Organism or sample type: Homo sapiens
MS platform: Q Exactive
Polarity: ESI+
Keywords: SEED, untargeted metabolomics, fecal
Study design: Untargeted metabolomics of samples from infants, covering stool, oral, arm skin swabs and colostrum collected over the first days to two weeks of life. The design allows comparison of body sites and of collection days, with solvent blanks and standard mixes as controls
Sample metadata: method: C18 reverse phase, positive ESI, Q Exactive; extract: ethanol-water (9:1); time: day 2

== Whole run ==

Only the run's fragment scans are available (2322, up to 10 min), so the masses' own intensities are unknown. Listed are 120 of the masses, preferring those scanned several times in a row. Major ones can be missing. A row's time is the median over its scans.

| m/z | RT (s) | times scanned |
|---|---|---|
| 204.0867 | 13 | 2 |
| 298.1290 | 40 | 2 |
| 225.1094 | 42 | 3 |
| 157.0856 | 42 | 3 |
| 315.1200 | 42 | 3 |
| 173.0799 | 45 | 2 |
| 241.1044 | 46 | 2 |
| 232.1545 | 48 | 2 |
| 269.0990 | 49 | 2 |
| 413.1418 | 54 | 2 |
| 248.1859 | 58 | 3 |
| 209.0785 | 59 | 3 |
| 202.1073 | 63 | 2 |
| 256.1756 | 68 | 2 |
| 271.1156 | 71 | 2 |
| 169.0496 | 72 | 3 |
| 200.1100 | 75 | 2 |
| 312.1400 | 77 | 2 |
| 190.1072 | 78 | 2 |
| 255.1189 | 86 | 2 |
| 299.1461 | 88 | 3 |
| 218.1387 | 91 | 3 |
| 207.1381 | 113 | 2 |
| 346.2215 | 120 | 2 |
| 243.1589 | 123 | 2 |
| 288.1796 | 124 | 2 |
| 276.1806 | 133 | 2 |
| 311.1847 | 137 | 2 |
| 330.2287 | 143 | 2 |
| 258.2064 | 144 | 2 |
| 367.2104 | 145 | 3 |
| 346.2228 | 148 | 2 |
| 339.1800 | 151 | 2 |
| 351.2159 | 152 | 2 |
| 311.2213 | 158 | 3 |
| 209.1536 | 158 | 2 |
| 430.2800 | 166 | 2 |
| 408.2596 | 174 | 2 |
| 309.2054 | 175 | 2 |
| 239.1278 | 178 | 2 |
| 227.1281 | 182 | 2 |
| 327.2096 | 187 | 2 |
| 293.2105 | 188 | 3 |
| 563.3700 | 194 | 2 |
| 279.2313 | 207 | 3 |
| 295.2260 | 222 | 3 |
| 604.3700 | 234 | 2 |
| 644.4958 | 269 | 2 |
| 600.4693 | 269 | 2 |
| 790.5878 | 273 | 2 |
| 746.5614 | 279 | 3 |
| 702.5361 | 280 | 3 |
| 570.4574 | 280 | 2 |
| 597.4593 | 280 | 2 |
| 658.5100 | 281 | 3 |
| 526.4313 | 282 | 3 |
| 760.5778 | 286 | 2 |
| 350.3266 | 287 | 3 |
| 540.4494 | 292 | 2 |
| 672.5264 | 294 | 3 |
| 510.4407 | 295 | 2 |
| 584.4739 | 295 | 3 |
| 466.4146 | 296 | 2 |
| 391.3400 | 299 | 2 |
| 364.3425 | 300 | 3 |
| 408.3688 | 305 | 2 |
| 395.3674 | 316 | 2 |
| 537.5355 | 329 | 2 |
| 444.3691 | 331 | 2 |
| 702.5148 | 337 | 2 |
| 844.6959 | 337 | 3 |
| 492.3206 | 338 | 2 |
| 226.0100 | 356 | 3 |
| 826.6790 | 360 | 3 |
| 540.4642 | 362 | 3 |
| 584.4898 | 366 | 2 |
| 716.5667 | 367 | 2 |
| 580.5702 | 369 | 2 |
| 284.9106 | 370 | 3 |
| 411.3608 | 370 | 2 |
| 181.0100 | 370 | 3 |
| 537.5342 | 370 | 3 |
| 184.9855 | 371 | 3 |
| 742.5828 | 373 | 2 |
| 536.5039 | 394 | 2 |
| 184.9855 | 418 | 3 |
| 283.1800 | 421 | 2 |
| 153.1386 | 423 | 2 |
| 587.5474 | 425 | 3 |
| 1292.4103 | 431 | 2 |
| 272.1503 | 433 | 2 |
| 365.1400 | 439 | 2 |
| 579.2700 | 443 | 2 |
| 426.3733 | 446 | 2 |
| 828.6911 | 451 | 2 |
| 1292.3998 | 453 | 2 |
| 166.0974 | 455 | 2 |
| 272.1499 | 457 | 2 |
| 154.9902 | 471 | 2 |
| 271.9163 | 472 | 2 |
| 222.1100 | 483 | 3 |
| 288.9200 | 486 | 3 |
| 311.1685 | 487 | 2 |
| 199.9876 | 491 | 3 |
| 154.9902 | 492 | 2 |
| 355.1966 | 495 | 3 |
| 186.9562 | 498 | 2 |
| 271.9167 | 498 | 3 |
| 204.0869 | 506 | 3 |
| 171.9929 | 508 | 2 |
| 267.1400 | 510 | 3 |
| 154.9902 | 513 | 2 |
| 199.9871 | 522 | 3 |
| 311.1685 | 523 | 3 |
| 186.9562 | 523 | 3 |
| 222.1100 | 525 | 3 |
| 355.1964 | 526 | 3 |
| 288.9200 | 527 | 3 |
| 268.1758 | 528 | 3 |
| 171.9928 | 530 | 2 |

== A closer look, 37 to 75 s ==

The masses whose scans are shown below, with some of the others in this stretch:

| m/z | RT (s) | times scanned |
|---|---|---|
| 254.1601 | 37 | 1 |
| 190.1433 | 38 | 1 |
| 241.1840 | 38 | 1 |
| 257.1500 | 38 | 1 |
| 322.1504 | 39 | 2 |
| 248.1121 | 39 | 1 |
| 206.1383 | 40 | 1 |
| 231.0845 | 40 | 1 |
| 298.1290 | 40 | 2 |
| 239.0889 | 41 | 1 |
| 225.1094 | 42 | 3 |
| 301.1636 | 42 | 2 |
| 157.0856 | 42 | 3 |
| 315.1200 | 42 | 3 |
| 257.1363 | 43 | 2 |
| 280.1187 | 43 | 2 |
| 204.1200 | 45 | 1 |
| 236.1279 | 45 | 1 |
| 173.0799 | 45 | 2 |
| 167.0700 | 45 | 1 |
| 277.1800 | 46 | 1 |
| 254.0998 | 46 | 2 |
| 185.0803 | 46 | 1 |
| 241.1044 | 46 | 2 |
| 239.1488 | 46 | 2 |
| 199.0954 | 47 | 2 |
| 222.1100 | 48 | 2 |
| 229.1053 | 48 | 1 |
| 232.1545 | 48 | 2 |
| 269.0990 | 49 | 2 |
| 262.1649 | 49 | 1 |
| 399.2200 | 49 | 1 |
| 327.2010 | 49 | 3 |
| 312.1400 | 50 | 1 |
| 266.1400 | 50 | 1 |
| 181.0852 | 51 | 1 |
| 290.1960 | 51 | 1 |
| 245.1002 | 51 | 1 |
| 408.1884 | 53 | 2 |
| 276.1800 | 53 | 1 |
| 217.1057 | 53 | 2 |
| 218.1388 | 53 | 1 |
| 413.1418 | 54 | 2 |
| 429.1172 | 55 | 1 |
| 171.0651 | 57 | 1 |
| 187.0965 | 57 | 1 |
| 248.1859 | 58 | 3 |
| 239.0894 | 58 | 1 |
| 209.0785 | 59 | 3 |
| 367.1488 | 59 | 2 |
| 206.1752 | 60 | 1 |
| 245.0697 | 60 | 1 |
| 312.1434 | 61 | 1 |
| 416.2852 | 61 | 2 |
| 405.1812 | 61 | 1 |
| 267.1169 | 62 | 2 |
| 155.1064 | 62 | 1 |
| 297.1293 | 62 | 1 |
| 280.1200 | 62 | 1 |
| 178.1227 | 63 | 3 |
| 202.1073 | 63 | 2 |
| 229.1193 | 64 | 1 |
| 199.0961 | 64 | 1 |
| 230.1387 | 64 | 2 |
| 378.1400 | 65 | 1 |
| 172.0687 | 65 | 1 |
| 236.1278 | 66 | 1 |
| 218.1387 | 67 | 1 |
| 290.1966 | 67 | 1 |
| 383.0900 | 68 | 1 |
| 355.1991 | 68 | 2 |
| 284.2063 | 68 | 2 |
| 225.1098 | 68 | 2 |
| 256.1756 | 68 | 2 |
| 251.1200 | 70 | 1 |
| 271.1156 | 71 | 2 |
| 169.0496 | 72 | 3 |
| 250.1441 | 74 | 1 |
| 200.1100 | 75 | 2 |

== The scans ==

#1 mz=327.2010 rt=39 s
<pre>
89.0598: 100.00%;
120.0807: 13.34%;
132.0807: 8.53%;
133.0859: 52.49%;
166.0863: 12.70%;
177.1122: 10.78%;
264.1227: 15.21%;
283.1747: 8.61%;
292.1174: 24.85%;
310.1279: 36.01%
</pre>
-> Small ions: 132.0807 C9H10N+, 120.0807 C8H10N+, 89.0598 C4H9O2+. Commonly read as 89.0598 (polyethylene glycol unit), though other structures fit. No confident formula. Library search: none.

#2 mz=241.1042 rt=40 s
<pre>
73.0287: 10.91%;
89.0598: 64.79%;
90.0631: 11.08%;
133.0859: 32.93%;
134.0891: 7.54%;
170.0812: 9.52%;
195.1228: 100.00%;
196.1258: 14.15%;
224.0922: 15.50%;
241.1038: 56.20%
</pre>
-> Tentative composition C10H18NaO5+.

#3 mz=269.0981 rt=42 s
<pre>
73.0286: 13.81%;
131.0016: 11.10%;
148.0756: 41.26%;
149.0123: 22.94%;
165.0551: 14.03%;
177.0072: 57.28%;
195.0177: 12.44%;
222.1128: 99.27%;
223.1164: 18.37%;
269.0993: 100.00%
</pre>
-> Probably not a sample metabolite as such: calcium adduct ion, CaC11H21N2OS+.

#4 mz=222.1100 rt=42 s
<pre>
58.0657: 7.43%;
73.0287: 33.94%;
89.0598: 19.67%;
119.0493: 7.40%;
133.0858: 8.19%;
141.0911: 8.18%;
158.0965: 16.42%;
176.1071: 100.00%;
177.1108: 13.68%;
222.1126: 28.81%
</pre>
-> C12H16NO3+; most likely C12H15NO3 as [M+H]+. No structure assigned.
Annotated peaks: 58.0657 = C3H8N+ loss of C9H8O3; 73.0287 = C3H5O2+ loss of C9H11NO; 119.0493 = C8H7O+ loss of C4H9NO2; 141.0911 = C8H13O2+ loss of C4H3NO; 158.0965 = C11H12N+ loss of CH2O2 + H2O; 176.1071 = C11H14NO+ loss of CH2O2; 222.1126 = C12H16NO3+ (precursor)

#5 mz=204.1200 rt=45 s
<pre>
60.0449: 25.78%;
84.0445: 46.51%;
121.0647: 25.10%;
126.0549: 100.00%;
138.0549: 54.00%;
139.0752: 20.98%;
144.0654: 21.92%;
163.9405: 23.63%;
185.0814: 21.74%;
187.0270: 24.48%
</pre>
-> Small ions: 144.0654 C6H10NO3+. No confident formula. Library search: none.

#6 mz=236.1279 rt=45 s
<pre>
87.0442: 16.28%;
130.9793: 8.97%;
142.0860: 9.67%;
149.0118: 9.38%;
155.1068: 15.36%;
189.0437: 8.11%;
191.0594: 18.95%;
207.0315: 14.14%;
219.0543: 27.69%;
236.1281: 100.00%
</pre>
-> Tentative composition C13H18NO3+. This scan alone may not settle the call.

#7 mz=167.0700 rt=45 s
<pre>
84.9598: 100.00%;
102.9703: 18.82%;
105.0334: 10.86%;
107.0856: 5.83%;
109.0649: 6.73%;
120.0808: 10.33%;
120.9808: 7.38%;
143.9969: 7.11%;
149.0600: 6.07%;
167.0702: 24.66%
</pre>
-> Small ions: 107.0856 C8H11+. No confident formula. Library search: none.

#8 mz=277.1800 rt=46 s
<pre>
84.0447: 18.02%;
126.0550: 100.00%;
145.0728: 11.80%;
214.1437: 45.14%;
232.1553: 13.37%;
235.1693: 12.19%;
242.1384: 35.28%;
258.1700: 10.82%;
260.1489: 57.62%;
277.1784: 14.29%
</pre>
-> Precursor loses C2H2O to 235.1693. Small ions: 84.0447 C4H6NO+. Commonly read as 84.0447 (glutamate or glutamine fragment), though other structures fit. No confident formula. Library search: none.

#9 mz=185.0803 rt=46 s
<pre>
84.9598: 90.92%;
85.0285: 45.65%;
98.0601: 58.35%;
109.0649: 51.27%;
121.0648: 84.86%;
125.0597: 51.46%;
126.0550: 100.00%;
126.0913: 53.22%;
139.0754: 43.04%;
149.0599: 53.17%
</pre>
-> Ion formula C9H13O4+; adduct and structure open.
Annotated peaks: 85.0285 = C4H5O2+ loss of C5H8O2; 109.0649 = C7H9O+ loss of C2H4O3; 121.0648 = C8H9O+ loss of CH2O2 + H2O; 125.0597 = C7H9O2+ loss of C2H4O2; 139.0754 = C8H11O2+ loss of CH2O2; 149.0599 = C9H9O2+ loss of 2 H2O

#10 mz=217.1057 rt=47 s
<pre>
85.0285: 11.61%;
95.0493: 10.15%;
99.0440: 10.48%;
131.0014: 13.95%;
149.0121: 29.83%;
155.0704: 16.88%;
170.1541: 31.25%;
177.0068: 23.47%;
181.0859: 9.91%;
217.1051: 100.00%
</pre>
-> Tentative composition C9H14N4NaO+. This scan alone may not settle the call.

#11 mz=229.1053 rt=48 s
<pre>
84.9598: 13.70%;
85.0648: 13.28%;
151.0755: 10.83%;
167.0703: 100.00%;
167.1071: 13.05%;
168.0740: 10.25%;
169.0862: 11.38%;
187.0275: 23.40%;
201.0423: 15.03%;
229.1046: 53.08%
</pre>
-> No confident formula. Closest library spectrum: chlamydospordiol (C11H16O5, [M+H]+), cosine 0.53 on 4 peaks; too weak to name it.

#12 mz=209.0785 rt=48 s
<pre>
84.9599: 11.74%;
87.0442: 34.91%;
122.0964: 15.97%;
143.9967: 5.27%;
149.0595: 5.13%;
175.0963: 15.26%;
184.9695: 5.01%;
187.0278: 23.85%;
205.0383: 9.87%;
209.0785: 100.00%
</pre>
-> Ion formula C9H14NaO4+; adduct and structure open. This ion alone may not settle the call.

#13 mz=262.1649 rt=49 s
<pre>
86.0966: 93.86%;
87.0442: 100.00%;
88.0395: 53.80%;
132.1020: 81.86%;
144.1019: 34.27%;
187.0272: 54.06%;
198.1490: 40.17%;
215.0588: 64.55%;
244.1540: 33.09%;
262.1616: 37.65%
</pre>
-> C12H24NO5+; most likely C12H23NO5 as [M+H]+. No structure assigned. Class: Carboxylic acids and derivatives.
Annotated peaks: 86.0966 = C5H12N+ loss of C7H12O5; 87.0442 = C4H7O2+ loss of C8H17NO3; 88.0395 = C3H6NO2+ loss of C9H18O3; 132.1020 = C6H14NO2+ loss of C6H10O3; 144.1019 = C7H14NO2+ loss of C5H10O3; 198.1490 = C11H20NO2+ loss of CH2O2 + H2O; 244.1540 = C12H22NO4+ loss of H2O

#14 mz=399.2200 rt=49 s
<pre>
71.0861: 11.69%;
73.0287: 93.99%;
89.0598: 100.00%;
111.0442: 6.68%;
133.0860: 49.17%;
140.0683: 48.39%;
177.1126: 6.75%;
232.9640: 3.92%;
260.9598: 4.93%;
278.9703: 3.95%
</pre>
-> C17H35O10+; most likely C17H34O10 as [M+H]+. No structure assigned. This scan alone may not settle the call.
Ranked candidates for C17H34O10 [M+H]+: O=COCCOCCOCCOCCOCCOCCOCCOCCO (in silico) 12%; O=C(O)CCOCCOCCOCCOCCOCCOCCOCCO 11%; something else 77%
Annotated peaks: 71.0861 = C5H11+; 73.0287 = C3H5O2+; 89.0598 = C4H9O2+; 111.0442 = C6H7O2+; 133.0860 = C6H13O3+; 177.1126 = C8H17O4+

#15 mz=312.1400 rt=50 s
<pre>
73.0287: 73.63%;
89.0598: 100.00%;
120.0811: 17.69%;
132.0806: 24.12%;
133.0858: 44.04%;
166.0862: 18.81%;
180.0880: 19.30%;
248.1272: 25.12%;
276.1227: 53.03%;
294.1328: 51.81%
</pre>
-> Small ions: 132.0806 C9H10N+, 120.0811 C8H10N+, 89.0598 C4H9O2+, 73.0287 C3H5O2+. Commonly read as 120.0811 (phenylalanine immonium), 89.0598 (polyethylene glycol unit), though other structures fit. Ranked ion formulas (unconfirmed): C13H23NNaO6+ 0.27. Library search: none.

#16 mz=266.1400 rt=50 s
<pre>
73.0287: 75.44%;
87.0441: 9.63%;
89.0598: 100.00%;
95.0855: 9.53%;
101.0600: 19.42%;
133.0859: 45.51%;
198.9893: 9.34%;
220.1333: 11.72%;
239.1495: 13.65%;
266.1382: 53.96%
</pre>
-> Tentative composition C14H20NO4+.
Annotated peaks: 73.0287 = C3H5O2+ loss of C11H15NO2; 87.0441 = C4H7O2+ loss of C10H13NO2; 95.0855 = C7H11+ loss of C7H9NO4; 101.0600 = C5H9O2+ loss of C9H11NO2; 220.1333 = C13H18NO2+ loss of CH2O2; 266.1382 = C14H20NO4+ (precursor)

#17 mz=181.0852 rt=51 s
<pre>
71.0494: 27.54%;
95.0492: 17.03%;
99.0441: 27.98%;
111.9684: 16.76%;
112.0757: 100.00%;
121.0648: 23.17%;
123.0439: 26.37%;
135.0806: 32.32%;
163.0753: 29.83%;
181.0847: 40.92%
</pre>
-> Tentative composition C10H13O3+. This scan alone may not settle the call.
Annotated peaks: 71.0494 = C4H7O+ loss of C6H6O2; 95.0492 = C6H7O+ loss of C4H6O2; 99.0441 = C5H7O2+ loss of C5H6O; 121.0648 = C8H9O+ loss of C2H4O2; 123.0439 = C7H7O2+ loss of C3H6O; 135.0806 = C9H11O+ loss of CH2O2; 163.0753 = C10H11O2+ loss of H2O; 181.0847 = C10H13O3+ (precursor)

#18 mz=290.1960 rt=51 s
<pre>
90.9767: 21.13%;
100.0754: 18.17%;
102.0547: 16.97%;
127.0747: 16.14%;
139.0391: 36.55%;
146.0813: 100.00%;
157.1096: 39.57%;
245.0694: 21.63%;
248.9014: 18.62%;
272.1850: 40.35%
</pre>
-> C14H28NO5+; most likely C14H27NO5 as [M+H]+. No structure assigned.
Annotated peaks: 100.0754 = C5H10NO+ loss of C9H18O4; 102.0547 = C4H8NO2+ loss of C10H20O3; 127.0747 = C7H11O2+ loss of C7H17NO3; 139.0391 = C7H7O3+; 146.0813 = C6H12NO3+ loss of C8H16O2; 272.1850 = C14H26NO4+ loss of H2O

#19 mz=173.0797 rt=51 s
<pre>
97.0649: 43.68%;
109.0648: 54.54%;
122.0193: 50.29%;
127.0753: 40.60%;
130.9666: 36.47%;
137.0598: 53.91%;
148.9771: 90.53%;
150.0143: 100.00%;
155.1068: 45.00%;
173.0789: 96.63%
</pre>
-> Precursor loses 2 H2O to 137.0598, CH2O2 to 127.0753, CH2O2 + H2O to 109.0648. No confident formula. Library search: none.

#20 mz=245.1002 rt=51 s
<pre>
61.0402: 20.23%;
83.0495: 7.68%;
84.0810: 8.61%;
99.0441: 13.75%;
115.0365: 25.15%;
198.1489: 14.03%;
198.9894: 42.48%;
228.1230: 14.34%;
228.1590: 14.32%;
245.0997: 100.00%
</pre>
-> Small ions: 84.0810 C5H10N+. Commonly read as 84.0810 (lysine or pipecolate immonium), though other structures fit. No confident formula. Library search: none.

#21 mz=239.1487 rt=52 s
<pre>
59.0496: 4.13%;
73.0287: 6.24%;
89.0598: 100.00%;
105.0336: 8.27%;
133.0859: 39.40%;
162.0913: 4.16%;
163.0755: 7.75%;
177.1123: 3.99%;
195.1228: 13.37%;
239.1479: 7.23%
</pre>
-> [M+H]+ of C10H22O6; best candidate, uncertain: pentaethylene glycol, OCCOCCOCCOCCOCCO. Class: Organooxygen compounds.
Ranked candidates for C10H22O6 [M+H]+: pentaethylene glycol, OCCOCCOCCOCCOCCO 59%; something else 41%
Annotated peaks: 59.0496 = C3H7O+ loss of C7H16O5; 73.0287 = C3H5O2+; 89.0598 = C4H9O2+ loss of C6H14O4; 105.0336 = C7H5O+; 133.0859 = C6H13O3+ loss of C4H10O3; 195.1228 = C8H19O5+ loss of C2H4O; 239.1479 = C10H23O6+ (precursor)

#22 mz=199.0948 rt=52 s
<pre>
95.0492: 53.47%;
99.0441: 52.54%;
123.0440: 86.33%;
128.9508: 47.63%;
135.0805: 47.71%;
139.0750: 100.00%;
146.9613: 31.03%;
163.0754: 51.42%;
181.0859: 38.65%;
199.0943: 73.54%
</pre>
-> Precursor loses C2H4O2 to 139.0750. No confident formula. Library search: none.

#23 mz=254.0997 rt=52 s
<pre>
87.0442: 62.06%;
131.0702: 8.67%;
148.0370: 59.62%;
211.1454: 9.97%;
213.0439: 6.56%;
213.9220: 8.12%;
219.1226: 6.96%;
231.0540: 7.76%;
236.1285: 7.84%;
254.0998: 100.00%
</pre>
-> Small ions: 87.0442 C4H7O2+. Ranked ion formulas (unconfirmed): C10H15F3NO3+ 0.08. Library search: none.

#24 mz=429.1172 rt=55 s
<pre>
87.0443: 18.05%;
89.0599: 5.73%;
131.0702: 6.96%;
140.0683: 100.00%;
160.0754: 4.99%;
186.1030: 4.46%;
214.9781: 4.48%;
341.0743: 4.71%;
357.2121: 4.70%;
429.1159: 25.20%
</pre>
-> Tentative composition C17H26KO10+. This ion alone may not settle the call. Some main peaks are unassigned, so the spectrum may be mixed.

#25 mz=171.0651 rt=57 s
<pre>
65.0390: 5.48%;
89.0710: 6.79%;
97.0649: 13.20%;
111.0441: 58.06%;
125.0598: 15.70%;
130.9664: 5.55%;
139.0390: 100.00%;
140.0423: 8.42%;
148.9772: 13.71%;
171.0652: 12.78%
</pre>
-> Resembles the [M+H]+ spectrum of 2,6-Dihydroxy-4-Methoxytoluene (COc1cc(O)c(C)c(O)c1, m/z 155.0703); the precursor differs by +O. 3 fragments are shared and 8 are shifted. Ion C8H11O4+, neutral C8H10O4. The scaffold is a hypothesis.
Annotated peaks: 97.0649 = C6H9O+ loss of C2H2O3; 111.0441 = C6H7O2+ loss of C2H4O2; 125.0598 = C7H9O2+ loss of CH2O2; 139.0390 = C7H7O3+ loss of CH4O; 171.0652 = C8H11O4+ (precursor)

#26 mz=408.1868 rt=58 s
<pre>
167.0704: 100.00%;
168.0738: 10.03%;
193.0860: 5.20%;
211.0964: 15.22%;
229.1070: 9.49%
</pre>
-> Tentatively COc1cc(CC(O)CO)cc(OC)c1OC1OC(CO)C(O)C(O)C1O or a related isomer (C17H26O10, [M+NH4]+).
Annotated peaks: 167.0704 = C9H11O3+; 193.0860 = C11H13O3+; 211.0964 = C11H15O4+ loss of C6H15NO6; 229.1070 = C11H17O5+ loss of C6H13NO5

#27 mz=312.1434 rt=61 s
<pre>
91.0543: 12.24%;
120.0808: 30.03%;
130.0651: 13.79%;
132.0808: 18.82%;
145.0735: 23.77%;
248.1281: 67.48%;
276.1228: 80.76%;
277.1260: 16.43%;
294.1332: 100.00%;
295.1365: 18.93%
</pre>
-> C15H22NO6+; most likely C15H21NO6 as [M+H]+. No structure assigned.
Ranked candidates for C15H21NO6 [M+H]+: CC1OC(O)(CNC(Cc2ccccc2)C(=O)O)C(O)C1O (in silico) 13%; something else 87%
Annotated peaks: 91.0543 = C7H7+; 120.0808 = C8H10N+ loss of C7H12O6; 130.0651 = C9H8N+ loss of C6H14O6; 132.0808 = C9H10N+ loss of C6H12O6; 248.1281 = C14H18NO3+ loss of CH2O2 + H2O; 276.1228 = C15H18NO4+ loss of 2 H2O; 294.1332 = C15H20NO5+ loss of H2O

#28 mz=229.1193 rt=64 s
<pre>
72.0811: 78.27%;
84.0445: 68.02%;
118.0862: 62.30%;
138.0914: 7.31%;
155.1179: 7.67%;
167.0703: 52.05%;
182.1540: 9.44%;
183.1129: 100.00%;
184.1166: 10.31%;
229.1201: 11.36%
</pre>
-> Ion formula C10H17N2O4+; adduct and structure open. Class: Carboxylic acids and derivatives.
Annotated peaks: 72.0811 = C4H10N+ loss of C6H7NO4; 84.0445 = C4H6NO+ loss of C6H11NO3; 118.0862 = C5H12NO2+ loss of C5H5NO2; 138.0914 = C8H12NO+ loss of C2H5NO3; 155.1179 = C8H15N2O+ loss of C2H2O3; 167.0703 = C9H11O3+ loss of CH6N2O; 183.1129 = C9H15N2O2+ loss of CH2O2; 229.1201 = C10H17N2O4+ (precursor)

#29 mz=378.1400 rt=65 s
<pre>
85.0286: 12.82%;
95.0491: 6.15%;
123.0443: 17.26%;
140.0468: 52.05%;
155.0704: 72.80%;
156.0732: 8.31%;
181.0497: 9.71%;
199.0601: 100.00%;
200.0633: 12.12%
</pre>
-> Glucosyringic acid, COc1cc(C(=O)O)cc(OC)c1OC1OC(CO)C(O)C(O)C1O or a close isomer (C15H20O10, [M+NH4]+). Class: Tannins.
Ranked candidates for C15H20O10 [M+NH4]+: Glucosyringic acid, COc1cc(C(=O)O)cc(OC)c1OC1OC(CO)C(O)C(O)C1O 40%; Benzoic acid + 1O, 2MeO, O-Hex, COc1cc(C(=O)OC2OC(CO)C(O)C(O)C2O)cc(OC)c1O 12%; something else 48%
Annotated peaks: 85.0286 = C4H5O2+; 95.0491 = C6H7O+; 123.0443 = C7H7O2+; 140.0468 = C7H8O3+•; 155.0704 = C8H11O3+; 181.0497 = C9H9O4+ loss of C6H15NO6; 199.0601 = C9H11O5+ loss of C6H13NO5

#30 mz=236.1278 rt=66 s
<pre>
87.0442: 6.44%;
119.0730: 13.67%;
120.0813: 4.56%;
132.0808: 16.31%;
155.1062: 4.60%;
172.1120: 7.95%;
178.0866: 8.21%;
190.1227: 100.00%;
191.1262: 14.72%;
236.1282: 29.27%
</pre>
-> C13H18NO3+; most likely C13H17NO3 as [M+H]+. No structure assigned. Class: Carboxylic acids and derivatives.
Ranked candidates for C13H17NO3 [M+H]+: CC(=O)C(C)NC(Cc1ccccc1)C(=O)O (in silico) 19%; something else 81%
Annotated peaks: 87.0442 = C4H7O2+ loss of C9H11NO; 119.0730 = C8H9N+•; 120.0813 = C8H10N+ loss of C5H8O3; 132.0808 = C9H10N+ loss of C4H8O3; 155.1062 = C9H15O2+ loss of C4H3NO; 172.1120 = C12H14N+ loss of CH2O2 + H2O; 178.0866 = C10H12NO2+ loss of C3H6O; 190.1227 = C12H16NO+ loss of CH2O2; 236.1282 = C13H18NO3+ (precursor)

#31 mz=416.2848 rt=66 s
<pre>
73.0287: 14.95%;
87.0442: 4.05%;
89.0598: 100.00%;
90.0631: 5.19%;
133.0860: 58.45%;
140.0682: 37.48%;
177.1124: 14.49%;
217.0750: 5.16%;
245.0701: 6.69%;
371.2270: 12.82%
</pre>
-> C18H42NO9+; most likely C18H38O9 as [M+NH4]+. No structure assigned. Class: Organooxygen compounds.
Ranked candidates for C18H38O9 [M+NH4]+: 3,6,9,12,15,18,21,24-octaoxahexacosan-1-ol, CCOCCOCCOCCOCCOCCOCCOCCOCCO 41%; something else 59%
Annotated peaks: 73.0287 = C3H5O2+; 87.0442 = C4H7O2+; 89.0598 = C4H9O2+; 133.0860 = C6H13O3+; 177.1124 = C8H17O4+; 371.2270 = C16H35O9+ loss of C2H7N

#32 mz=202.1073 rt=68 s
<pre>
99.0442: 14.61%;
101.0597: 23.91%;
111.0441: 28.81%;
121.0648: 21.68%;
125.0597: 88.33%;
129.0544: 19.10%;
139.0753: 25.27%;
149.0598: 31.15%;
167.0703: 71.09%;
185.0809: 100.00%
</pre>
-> Ion formula C9H16NO4+; adduct and structure open.
Annotated peaks: 99.0442 = C5H7O2+ loss of C4H9NO2; 101.0597 = C5H9O2+ loss of C4H7NO2; 111.0441 = C6H7O2+ loss of C3H9NO2; 121.0648 = C8H9O+; 125.0597 = C7H9O2+ loss of C2H7NO2; 129.0544 = C6H9O3+ loss of C3H7NO; 139.0753 = C8H11O2+ loss of CH5NO2; 149.0598 = C9H9O2+ loss of 2 H2O + NH3; 167.0703 = C9H11O3+ loss of H2O + NH3; 185.0809 = C9H13O4+ loss of NH3

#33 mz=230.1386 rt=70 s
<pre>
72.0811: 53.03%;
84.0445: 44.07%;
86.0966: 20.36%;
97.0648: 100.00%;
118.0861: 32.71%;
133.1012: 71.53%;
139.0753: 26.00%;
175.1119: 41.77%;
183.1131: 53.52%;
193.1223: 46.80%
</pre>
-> Ion formula C11H20NO4+; adduct and structure open. Class: Carboxylic acids and derivatives.
Annotated peaks: 72.0811 = C4H10N+ loss of C7H10O4; 84.0445 = C4H6NO+ loss of C7H14O3; 86.0966 = C5H12N+ loss of C6H8O4; 97.0648 = C6H9O+ loss of C5H11NO3; 118.0861 = C5H12NO2+ loss of C6H8O2; 133.1012 = C10H13+; 139.0753 = C8H11O2+ loss of C3H9NO2

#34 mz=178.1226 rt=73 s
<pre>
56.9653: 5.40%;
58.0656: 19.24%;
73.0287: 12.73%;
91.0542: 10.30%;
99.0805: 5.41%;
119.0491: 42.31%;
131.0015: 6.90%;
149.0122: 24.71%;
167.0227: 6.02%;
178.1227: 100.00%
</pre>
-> Tentatively trimethyl(phenacyl)azanium, C[N+](C)(C)CC(=O)c1ccccc1 or a related isomer (C11H16NO, [M]+).
Ranked candidates for C11H16NO [M]+: trimethyl(phenacyl)azanium, C[N+](C)(C)CC(=O)c1ccccc1 25%; something else 75%
Annotated peaks: 58.0656 = C3H8N+ loss of C8H8O; 91.0542 = C7H7+ loss of C4H9NO; 99.0805 = C6H11O+ loss of C5H5N; 119.0491 = C8H7O+ loss of C3H9N; 178.1227 = C11H16NO+ (precursor)

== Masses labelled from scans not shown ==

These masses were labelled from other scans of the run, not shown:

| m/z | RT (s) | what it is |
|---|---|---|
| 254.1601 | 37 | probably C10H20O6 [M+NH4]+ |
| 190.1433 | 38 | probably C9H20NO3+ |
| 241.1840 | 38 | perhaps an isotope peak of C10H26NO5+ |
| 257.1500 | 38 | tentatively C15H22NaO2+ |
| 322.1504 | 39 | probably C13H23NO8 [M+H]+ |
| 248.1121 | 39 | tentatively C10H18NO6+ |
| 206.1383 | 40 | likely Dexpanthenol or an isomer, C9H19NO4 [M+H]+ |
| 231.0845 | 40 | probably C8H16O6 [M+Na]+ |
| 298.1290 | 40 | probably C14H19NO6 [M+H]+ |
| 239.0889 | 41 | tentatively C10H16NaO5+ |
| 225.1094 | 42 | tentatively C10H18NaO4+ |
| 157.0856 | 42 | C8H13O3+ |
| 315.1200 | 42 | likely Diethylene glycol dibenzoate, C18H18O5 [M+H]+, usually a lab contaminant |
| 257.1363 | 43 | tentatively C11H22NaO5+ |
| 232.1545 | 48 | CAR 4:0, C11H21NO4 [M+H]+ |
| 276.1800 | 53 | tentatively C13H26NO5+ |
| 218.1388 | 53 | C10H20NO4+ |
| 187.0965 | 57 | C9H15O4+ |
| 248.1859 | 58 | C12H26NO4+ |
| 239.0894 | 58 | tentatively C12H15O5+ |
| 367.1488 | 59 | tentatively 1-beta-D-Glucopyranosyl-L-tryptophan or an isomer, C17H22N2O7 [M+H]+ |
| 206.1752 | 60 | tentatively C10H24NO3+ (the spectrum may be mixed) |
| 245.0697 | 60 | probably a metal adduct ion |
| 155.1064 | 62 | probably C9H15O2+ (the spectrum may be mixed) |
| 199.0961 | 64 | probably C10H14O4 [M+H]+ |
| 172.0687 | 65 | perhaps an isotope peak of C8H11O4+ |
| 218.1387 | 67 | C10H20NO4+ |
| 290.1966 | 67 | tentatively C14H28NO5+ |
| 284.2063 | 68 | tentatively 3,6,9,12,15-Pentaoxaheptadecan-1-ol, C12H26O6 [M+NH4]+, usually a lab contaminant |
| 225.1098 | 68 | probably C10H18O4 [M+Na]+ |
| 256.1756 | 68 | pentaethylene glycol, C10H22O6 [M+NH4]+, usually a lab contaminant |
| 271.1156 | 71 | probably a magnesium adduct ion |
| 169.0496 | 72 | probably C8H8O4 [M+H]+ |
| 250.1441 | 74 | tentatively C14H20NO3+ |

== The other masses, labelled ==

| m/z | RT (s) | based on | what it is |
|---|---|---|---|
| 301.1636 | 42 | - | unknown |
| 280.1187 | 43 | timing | probably [M+H-H2O]+ of the molecule that gives 298.1290 (C14H19NO6) |
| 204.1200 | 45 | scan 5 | unknown |
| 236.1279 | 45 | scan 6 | tentatively C13H18NO3+ |
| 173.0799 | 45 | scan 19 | unknown |
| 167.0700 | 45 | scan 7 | unknown |
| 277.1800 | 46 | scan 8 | unknown |
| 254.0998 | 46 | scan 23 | unknown |
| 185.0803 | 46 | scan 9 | C9H13O4+ |
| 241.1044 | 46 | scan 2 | tentatively C10H18NaO5+ |
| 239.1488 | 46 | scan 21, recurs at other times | tentatively pentaethylene glycol, C10H22O6 [M+H]+, usually a lab contaminant (perhaps background, or a peak's tail) |
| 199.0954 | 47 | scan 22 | unknown |
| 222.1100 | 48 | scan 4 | probably C12H15NO3 [M+H]+ |
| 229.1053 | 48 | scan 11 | unknown |
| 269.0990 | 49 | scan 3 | probably a calcium adduct ion |
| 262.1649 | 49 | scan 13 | probably C12H23NO5 [M+H]+ |
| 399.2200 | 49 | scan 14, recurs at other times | probably C17H34O10 [M+H]+ (perhaps background, or a peak's tail) |
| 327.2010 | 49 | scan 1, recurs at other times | unknown (perhaps background, or a peak's tail) |
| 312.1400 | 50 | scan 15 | unknown |
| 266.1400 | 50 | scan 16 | tentatively C14H20NO4+ |
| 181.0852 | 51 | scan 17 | tentatively C10H13O3+ |
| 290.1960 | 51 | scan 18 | probably C14H27NO5 [M+H]+ |
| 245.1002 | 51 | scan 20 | unknown |
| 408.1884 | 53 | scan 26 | tentatively COc1cc(CC(O)CO)cc(OC)c1OC1OC(CO)C(O)C(O)C1O or an isomer, C17H26O10 [M+NH4]+ |
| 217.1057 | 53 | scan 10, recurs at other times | tentatively C9H14N4NaO+ (perhaps background, or a peak's tail) |
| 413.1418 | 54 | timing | probably [M+Na]+ of the molecule that gives 408.1884 (tentatively COc1cc(CC(O)CO)cc(OC)c1OC1OC(CO)C(O)C(O)C1O or an isomer) |
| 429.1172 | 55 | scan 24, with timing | probably [M+K]+ of the molecule that gives 408.1884 (tentatively COc1cc(CC(O)CO)cc(OC)c1OC1OC(CO)C(O)C(O)C1O or an isomer) |
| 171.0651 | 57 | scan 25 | probably C8H10O4 [M+H]+ |
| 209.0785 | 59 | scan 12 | probably C9H14NaO4+ |
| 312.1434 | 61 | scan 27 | probably C15H21NO6 [M+H]+ |
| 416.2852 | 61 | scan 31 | probably C18H38O9 [M+NH4]+ |
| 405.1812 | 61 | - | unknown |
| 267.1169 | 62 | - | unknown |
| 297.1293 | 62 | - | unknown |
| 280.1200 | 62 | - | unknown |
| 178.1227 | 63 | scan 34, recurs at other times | tentatively trimethyl(phenacyl)azanium or an isomer, C11H16NO [M]+ (perhaps background, or a peak's tail) |
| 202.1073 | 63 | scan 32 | C9H16NO4+ |
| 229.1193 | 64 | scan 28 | C10H17N2O4+ |
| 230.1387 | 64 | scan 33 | C11H20NO4+ |
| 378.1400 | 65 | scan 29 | Glucosyringic acid or an isomer, C15H20O10 [M+NH4]+ |
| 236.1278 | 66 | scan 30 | probably C13H17NO3 [M+H]+ |
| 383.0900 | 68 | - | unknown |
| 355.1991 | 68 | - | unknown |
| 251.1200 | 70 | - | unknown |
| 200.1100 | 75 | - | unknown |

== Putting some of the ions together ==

- At 40 s, 2 masses probably come from one molecule, C14H19NO6: 298.1290 [M+H]+ and 280.1187 [M+H-H2O]+.
- At 53 s, 3 masses probably come from one molecule, tentatively COc1cc(CC(O)CO)cc(OC)c1OC1OC(CO)C(O)C(O)C1O or an isomer (C17H26O10): 408.1884 [M+NH4]+, 413.1418 [M+Na]+ and 429.1172 [M+K]+.